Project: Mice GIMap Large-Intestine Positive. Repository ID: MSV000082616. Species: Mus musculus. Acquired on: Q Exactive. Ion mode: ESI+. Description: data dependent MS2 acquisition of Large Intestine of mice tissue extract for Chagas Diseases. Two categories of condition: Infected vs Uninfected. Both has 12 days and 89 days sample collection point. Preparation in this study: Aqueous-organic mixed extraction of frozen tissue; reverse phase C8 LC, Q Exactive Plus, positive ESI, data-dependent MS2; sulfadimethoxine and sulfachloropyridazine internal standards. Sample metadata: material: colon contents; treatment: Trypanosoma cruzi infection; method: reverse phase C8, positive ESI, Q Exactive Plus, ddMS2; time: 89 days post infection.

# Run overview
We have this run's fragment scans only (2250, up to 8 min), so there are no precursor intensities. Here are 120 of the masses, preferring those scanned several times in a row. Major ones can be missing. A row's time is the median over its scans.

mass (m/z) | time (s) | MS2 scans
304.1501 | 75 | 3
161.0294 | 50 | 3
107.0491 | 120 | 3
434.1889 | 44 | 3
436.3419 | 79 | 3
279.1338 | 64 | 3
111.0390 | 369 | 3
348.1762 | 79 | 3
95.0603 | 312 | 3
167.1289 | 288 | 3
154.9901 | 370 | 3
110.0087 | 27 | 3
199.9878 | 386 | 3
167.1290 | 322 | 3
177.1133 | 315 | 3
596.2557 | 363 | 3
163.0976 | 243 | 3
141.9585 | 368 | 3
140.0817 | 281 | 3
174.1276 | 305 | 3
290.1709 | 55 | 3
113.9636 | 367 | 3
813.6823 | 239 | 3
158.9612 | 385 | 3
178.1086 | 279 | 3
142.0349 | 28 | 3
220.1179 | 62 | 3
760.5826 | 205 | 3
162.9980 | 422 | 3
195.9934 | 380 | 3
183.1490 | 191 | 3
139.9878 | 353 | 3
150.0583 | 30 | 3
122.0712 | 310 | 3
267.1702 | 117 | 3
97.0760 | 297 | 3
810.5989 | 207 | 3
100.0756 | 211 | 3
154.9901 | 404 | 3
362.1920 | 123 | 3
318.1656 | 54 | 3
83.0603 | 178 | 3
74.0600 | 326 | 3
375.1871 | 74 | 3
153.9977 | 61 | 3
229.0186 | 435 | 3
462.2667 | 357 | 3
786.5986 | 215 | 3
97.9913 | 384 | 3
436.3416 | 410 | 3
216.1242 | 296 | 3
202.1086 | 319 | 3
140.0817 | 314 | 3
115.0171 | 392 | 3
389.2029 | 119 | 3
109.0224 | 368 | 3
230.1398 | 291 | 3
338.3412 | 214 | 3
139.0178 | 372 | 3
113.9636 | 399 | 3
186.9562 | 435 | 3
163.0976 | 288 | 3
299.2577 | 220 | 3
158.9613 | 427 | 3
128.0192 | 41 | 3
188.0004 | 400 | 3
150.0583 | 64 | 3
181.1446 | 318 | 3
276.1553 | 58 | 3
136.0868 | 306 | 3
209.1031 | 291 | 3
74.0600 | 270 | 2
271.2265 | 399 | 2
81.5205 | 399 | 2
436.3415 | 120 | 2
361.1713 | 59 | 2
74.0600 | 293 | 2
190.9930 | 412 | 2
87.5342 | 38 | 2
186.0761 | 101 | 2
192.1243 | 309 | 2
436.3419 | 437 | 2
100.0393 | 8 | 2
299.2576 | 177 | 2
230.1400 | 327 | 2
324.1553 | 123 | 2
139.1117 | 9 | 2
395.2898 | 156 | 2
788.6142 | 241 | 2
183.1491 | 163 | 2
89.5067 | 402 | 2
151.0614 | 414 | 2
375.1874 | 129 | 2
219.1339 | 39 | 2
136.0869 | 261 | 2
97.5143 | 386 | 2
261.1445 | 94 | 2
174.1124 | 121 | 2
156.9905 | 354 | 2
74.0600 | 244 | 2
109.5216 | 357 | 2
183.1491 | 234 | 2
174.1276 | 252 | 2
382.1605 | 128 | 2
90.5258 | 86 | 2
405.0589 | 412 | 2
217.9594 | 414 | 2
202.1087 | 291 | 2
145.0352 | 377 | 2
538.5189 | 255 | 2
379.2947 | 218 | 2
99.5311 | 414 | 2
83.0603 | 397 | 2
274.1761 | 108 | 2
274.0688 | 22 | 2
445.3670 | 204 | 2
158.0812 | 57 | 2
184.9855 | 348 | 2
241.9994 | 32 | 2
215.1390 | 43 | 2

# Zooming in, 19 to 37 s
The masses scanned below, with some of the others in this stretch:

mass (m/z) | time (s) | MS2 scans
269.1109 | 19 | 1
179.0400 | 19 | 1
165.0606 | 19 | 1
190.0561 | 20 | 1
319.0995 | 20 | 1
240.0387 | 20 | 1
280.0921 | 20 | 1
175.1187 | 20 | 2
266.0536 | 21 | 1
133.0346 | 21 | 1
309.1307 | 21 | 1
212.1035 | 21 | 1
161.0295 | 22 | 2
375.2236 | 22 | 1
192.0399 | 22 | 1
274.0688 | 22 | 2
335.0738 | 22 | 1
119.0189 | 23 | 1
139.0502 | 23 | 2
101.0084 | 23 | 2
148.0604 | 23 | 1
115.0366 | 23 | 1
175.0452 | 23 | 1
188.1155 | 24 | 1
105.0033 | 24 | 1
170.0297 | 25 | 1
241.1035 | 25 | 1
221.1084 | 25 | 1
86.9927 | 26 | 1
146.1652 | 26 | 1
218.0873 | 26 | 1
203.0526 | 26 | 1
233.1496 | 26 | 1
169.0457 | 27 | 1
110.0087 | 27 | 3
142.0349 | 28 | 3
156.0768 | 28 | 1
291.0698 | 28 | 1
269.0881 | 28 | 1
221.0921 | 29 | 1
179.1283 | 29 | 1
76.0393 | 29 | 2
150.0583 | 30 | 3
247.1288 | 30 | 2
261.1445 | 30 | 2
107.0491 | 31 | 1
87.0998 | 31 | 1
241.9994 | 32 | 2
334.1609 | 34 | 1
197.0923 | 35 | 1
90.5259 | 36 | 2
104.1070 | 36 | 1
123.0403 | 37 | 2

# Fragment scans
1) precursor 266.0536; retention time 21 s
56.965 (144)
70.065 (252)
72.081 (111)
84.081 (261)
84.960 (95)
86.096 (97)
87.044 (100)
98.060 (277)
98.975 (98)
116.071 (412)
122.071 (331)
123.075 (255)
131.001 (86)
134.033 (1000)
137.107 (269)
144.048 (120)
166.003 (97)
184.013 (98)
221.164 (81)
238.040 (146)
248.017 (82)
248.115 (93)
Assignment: Candidate ion formulas, none certain: C7H13N3O6P+ 0.10. By mass alone: 122.071 C6H8N3+, 116.071 C5H10NO2+, 98.060 C5H8NO+, 87.044 C4H7O2+, 86.096 C5H12N+, 84.081 C5H10N+, 72.081 C4H10N+, 70.065 C4H8N+. Commonly read as 84.081 (lysine or pipecolate immonium), 70.065 (proline immonium), though other structures fit.

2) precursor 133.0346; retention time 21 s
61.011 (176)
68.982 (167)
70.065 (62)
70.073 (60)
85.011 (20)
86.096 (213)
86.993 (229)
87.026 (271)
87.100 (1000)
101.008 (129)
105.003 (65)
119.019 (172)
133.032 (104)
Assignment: Precursor loses CH4O to 101.008, C2H6O to 86.993.

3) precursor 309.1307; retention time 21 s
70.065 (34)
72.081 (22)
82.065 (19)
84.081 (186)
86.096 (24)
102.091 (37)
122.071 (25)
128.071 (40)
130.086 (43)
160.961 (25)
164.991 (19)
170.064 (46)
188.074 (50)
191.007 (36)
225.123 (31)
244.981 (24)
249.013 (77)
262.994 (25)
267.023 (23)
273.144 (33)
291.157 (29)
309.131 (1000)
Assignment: By mass alone: 130.086 C6H12NO2+, 128.071 C6H10NO2+, 122.071 C6H8N3+, 102.091 C5H12NO+, 86.096 C5H12N+, 84.081 C5H10N+, 82.065 C5H8N+, 72.081 C4H10N+, 70.065 C4H8N+. Commonly read as 84.081 (lysine or pipecolate immonium), 70.065 (proline immonium), though other structures fit.

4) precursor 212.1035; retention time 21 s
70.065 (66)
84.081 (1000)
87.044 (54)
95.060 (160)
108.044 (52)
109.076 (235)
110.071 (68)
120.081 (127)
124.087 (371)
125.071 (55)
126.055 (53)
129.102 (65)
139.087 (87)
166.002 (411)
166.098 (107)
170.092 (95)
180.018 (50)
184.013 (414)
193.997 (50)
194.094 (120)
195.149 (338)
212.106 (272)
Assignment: Composition C9H14N3O3+; not identified further. A better scan would help confirm this. (p = 0.94).
Peaks:
  70.065 C4H8N+
  84.081 C5H10N+
  87.044 C4H7O2+
  95.060 C5H7N2+
  108.044 C6H6NO+
  109.076 C6H9N2+
  110.071 C5H8N3+
  120.081 C8H10N+
  124.087 C6H10N3+
  125.071 C6H9N2O+
  126.055 C6H8NO2+
  129.102 C6H13N2O+
  139.087 C7H11N2O+
  166.098 C8H12N3O+
  170.092 C7H12N3O2+

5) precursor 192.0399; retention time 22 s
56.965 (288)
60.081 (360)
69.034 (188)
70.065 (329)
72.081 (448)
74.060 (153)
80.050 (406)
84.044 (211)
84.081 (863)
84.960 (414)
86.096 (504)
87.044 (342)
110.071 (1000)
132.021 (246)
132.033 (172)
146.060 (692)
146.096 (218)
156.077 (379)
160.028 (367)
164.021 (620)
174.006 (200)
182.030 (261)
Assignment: By mass alone: 87.044 C4H7O2+, 84.044 C4H6NO+, 69.034 C4H5O+. Commonly read as 84.044 (glutamate or glutamine fragment), though other structures fit.

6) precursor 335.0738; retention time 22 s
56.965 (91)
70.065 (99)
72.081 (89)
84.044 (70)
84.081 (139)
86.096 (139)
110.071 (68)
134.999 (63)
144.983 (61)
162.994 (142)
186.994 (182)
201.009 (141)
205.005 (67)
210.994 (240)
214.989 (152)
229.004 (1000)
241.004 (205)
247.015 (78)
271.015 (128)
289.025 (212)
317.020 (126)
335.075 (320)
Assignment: By mass alone: 110.071 C5H8N3+, 86.096 C5H12N+, 84.081 C5H10N+, 84.044 C4H6NO+, 72.081 C4H10N+, 70.065 C4H8N+.

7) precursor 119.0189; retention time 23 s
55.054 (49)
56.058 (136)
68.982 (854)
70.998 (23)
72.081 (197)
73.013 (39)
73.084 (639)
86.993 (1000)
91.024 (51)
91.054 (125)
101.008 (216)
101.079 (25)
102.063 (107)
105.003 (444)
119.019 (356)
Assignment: Probably not a sample metabolite as such: magnesium adduct ion, MgC2H7O4+. (p = 0.95)

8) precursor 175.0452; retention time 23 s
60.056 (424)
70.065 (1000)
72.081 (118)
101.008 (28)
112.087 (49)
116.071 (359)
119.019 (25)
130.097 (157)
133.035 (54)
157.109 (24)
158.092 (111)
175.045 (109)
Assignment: Not annotated.

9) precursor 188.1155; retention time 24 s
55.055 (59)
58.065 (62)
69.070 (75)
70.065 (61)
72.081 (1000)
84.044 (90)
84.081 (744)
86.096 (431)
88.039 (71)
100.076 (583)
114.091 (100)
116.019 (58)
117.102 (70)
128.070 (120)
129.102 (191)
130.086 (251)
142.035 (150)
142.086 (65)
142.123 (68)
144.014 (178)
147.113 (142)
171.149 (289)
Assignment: By mass alone: 147.113 C6H15N2O2+, 142.123 C8H16NO+, 142.086 C7H12NO2+, 130.086 C6H12NO2+, 129.102 C6H13N2O+, 128.070 C6H10NO2+, 117.102 C5H13N2O+, 114.091 C6H12NO+, 86.096 C5H12N+, 84.081 C5H10N+, 72.081 C4H10N+, 70.065 C4H8N+, 69.070 C5H9+, 58.065 C3H8N+, 55.055 C4H7+. Commonly read as 86.096 (leucine or isoleucine immonium), 84.081 (lysine or pipecolate immonium), though other structures fit.

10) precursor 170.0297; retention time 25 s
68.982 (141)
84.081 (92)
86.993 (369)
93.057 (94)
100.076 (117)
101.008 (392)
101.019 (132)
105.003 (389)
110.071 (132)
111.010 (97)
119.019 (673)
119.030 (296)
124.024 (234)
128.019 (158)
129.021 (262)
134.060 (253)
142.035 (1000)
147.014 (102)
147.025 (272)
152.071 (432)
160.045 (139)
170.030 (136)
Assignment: Precursor loses CO to 142.035, C2H2O to 128.019, CH2O2 to 124.024.

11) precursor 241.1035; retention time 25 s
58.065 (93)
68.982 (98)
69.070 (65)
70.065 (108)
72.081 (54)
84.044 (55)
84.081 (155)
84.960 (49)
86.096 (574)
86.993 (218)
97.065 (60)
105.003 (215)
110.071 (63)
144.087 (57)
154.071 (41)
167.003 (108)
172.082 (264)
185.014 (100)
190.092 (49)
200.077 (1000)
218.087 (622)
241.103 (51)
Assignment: By mass alone: 110.071 C5H8N3+, 97.065 C6H9O+, 69.070 C5H9+.

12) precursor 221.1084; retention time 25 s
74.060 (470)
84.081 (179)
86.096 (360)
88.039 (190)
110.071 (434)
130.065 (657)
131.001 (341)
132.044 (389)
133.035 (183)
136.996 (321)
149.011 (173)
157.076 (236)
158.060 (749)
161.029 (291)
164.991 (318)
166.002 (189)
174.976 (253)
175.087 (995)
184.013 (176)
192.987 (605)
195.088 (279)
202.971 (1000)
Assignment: By mass alone: 88.039 C3H6NO2+, 86.096 C5H12N+, 84.081 C5H10N+, 74.060 C3H8NO+. Commonly read as 86.096 (leucine or isoleucine immonium), 84.081 (lysine or pipecolate immonium), though other structures fit.

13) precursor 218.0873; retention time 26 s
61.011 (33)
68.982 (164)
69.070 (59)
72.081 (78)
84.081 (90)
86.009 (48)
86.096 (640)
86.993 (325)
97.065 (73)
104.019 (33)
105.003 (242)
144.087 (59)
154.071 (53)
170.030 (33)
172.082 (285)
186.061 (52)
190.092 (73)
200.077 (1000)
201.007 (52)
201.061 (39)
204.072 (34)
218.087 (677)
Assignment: Precursor loses H2O to 200.077, CH2O2 to 172.082.

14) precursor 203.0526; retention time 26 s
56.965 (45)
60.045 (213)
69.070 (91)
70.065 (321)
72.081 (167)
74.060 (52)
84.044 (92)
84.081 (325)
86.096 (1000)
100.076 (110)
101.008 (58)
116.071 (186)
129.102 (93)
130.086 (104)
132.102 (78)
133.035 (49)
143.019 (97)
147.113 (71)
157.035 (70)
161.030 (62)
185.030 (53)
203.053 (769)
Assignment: By mass alone: 84.044 C4H6NO+, 60.045 C2H6NO+.

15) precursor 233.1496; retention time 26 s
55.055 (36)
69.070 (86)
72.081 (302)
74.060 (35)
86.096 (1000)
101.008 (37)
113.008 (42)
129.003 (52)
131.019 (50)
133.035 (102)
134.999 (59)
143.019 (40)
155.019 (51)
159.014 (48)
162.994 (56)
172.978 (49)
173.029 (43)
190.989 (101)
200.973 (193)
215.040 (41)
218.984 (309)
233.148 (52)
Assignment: Ion C10H21N2O4+, likely [M+H]+ of C10H20N2O4; structure open. (p = 0.85). Likely class: Carboxylic acids and derivatives.
Peaks:
  69.070 C5H9+
  72.081 C4H10N+
  86.096 C5H12N+
  233.148 precursor

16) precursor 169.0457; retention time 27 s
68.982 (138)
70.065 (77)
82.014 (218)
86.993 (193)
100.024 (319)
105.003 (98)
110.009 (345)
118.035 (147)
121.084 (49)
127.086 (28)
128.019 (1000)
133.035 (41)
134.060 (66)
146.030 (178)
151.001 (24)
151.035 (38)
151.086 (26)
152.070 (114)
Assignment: Probably not a sample metabolite as such: magnesium adduct ion, MgC5H9N2O3+. A better scan would help confirm this. (p = 0.91)

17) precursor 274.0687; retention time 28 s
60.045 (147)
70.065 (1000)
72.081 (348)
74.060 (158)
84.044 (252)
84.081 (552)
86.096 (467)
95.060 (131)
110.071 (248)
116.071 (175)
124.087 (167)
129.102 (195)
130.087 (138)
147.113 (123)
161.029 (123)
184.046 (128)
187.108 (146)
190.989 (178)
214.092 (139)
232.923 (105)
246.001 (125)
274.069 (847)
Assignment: Tentatively Methyl 2-acetamido-2-deoxy-glucopyranoside, COC1OC(CO)C(O)C(O)C1NC(C)=O or a related isomer (C9H17NO6, [M+K]+). (p = 0.59). Likely class: Organooxygen compounds. This ion alone may not settle the call.
Peaks:
  60.045 C2H6NO+
  70.065 C4H8N+
  72.081 C4H10N+
  74.060 C3H8NO+
  84.044 C4H6NO+
  84.081 C5H10N+
  86.096 C5H12N+
  116.071 C5H10NO2+
  130.087 C6H12NO2+
  274.069 precursor

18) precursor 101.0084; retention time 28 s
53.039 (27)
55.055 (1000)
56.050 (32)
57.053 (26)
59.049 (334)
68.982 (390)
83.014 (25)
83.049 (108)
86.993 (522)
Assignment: Probably not a sample metabolite as such: magnesium adduct ion, MgC2H5O3+. A better scan would help confirm this. (p = 0.95)

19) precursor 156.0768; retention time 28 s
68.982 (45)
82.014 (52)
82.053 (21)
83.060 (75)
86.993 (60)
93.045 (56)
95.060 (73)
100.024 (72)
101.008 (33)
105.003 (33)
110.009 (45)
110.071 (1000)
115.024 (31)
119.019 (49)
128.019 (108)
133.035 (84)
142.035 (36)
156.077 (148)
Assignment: [M+H]+ of C6H9N3O2; best candidate, uncertain: histidine, NC(Cc1c[nH]cn1)C(=O)O. (p = 0.61). Likely class: Carboxylic acids and derivatives.
Peaks:
  83.060 C4H7N2+
  93.045 C5H5N2+
  95.060 C5H7N2+
  110.071 C5H8N3+
  156.077 precursor
Candidates for C6H9N3O2 [M+H]+, with the chance of each:
  histidine, NC(Cc1c[nH]cn1)C(=O)O (0.61)
  something else (0.39)

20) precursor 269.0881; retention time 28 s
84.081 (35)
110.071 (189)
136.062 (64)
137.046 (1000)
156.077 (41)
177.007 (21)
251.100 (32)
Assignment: [M+H]+ of C10H12N4O5, probably Inosine, O=c1nc[nH]c2c1ncn2C1OC(CO)C(O)C1O. (p = 0.87). Likely class: Purine nucleosides.
Peaks:
  110.071 C5H8N3+
  137.046 C5H5N4O+
  156.077 C6H10N3O2+
Candidates for C10H12N4O5 [M+H]+, with the chance of each:
  Inosine, O=c1nc[nH]c2c1ncn2C1OC(CO)C(O)C1O (0.87)
  something else (0.13)

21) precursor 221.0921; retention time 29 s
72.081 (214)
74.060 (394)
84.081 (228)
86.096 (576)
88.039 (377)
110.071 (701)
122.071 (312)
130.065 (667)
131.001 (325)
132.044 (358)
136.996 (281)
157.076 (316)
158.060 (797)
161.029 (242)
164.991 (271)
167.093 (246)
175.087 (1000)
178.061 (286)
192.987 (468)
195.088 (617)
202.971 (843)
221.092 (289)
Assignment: Ion C11H13N2O3+, likely [M+H]+ of C11H12N2O3; structure open.

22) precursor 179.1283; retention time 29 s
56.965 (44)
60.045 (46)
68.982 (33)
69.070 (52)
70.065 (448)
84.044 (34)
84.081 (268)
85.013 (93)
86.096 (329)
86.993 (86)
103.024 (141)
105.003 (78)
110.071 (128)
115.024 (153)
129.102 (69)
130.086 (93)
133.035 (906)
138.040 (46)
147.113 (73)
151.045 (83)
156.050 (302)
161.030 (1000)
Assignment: By mass alone: 110.071 C5H8N3+, 86.096 C5H12N+, 84.081 C5H10N+, 70.065 C4H8N+. Commonly read as 86.096 (leucine or isoleucine immonium), 84.081 (lysine or pipecolate immonium), 70.065 (proline immonium), though other structures fit.

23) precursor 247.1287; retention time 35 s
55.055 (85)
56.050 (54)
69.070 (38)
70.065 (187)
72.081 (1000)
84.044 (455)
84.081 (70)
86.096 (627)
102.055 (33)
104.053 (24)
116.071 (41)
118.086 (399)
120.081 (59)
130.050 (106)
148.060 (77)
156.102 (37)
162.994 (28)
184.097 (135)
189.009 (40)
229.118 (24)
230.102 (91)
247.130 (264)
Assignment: Ion C10H19N2O5+, likely [M+H]+ of C10H18N2O5; structure open. (p = 0.96). Likely class: Carboxylic acids and derivatives.
Peaks:
  55.055 C4H7+
  56.050 C3H6N+
  70.065 C4H8N+
  72.081 C4H10N+
  84.044 C4H6NO+
  84.081 C5H10N+
  86.096 C5H12N+
  116.071 C5H10NO2+
  118.086 C5H12NO2+
  120.081 C8H10N+
  130.050 C5H8NO3+
  148.060 C5H10NO4+
  184.097 C9H14NO3+
  230.102 C10H16NO5+
  247.130 precursor
Candidates for C10H18N2O5 [M+H]+, with the chance of each:
  gamma-glutamylvaline, CC(C)C(NC(=O)CCC(N)C(=O)O)C(=O)O (0.25)
  H-glu-val-oh, CC(C)C(NC(=O)C(N)CCC(=O)O)C(=O)O (0.07)
  Asp-Ile, CCC(C)C(NC(=O)C(N)CC(=O)O)C(=O)O (0.05)
  2-amino-5-[[(1S)-1-carboxybutyl]amino]-5-oxopentanoic acid, CCCC(NC(=O)CCC(N)C(=O)O)C(=O)O (0.04)
  something else (0.59)

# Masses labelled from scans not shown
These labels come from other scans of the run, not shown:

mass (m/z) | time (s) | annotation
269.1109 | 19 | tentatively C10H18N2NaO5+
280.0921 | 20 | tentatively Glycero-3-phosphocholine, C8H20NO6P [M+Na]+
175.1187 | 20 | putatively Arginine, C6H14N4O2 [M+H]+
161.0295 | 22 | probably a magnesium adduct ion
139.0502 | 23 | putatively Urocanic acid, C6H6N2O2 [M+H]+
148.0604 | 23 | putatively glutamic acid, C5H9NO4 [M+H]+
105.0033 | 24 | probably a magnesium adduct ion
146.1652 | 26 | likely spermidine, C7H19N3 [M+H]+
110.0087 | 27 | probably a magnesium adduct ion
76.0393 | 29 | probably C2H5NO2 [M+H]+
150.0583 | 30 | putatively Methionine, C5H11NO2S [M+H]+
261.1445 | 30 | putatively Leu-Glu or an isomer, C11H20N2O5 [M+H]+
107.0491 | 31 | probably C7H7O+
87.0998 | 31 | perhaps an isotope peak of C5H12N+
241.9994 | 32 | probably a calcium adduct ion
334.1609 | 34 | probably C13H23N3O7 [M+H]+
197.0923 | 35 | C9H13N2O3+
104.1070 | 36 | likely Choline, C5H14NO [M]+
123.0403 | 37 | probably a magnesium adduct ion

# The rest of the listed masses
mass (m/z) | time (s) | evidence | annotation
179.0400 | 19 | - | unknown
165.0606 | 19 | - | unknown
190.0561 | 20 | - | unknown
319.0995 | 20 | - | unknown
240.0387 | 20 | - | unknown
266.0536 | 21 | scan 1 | unknown
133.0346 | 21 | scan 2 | unknown
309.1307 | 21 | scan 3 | unknown
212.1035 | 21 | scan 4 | probably C9H14N3O3+
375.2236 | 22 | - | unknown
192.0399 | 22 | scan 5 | unknown
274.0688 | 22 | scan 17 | tentatively Methyl 2-acetamido-2-deoxy-glucopyranoside or an isomer, C9H17NO6 [M+K]+
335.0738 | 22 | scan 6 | unknown
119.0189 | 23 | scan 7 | probably a magnesium adduct ion
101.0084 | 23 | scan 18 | probably a magnesium adduct ion
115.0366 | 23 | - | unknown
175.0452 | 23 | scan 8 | unknown
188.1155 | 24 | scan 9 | unknown
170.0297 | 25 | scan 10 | unknown
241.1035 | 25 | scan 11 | unknown
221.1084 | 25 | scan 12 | unknown
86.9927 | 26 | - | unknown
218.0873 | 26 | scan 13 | unknown
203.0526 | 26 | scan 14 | unknown
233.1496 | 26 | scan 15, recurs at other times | probably C10H20N2O4 [M+H]+ (perhaps background, or a peak's tail)
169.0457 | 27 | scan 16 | probably a magnesium adduct ion
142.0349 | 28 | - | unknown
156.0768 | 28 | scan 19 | tentatively histidine, C6H9N3O2 [M+H]+
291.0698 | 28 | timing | probably [M+Na]+ of the molecule that gives 269.0881 (likely Inosine)
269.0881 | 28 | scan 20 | likely Inosine, C10H12N4O5 [M+H]+
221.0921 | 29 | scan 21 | probably C11H12N2O3 [M+H]+
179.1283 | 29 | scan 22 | unknown
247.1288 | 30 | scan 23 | probably C10H18N2O5 [M+H]+
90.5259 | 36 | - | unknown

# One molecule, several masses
- At 28 s, 2 masses probably come from one molecule, likely Inosine (C10H12N4O5): 269.0881 [M+H]+ and 291.0698 [M+Na]+.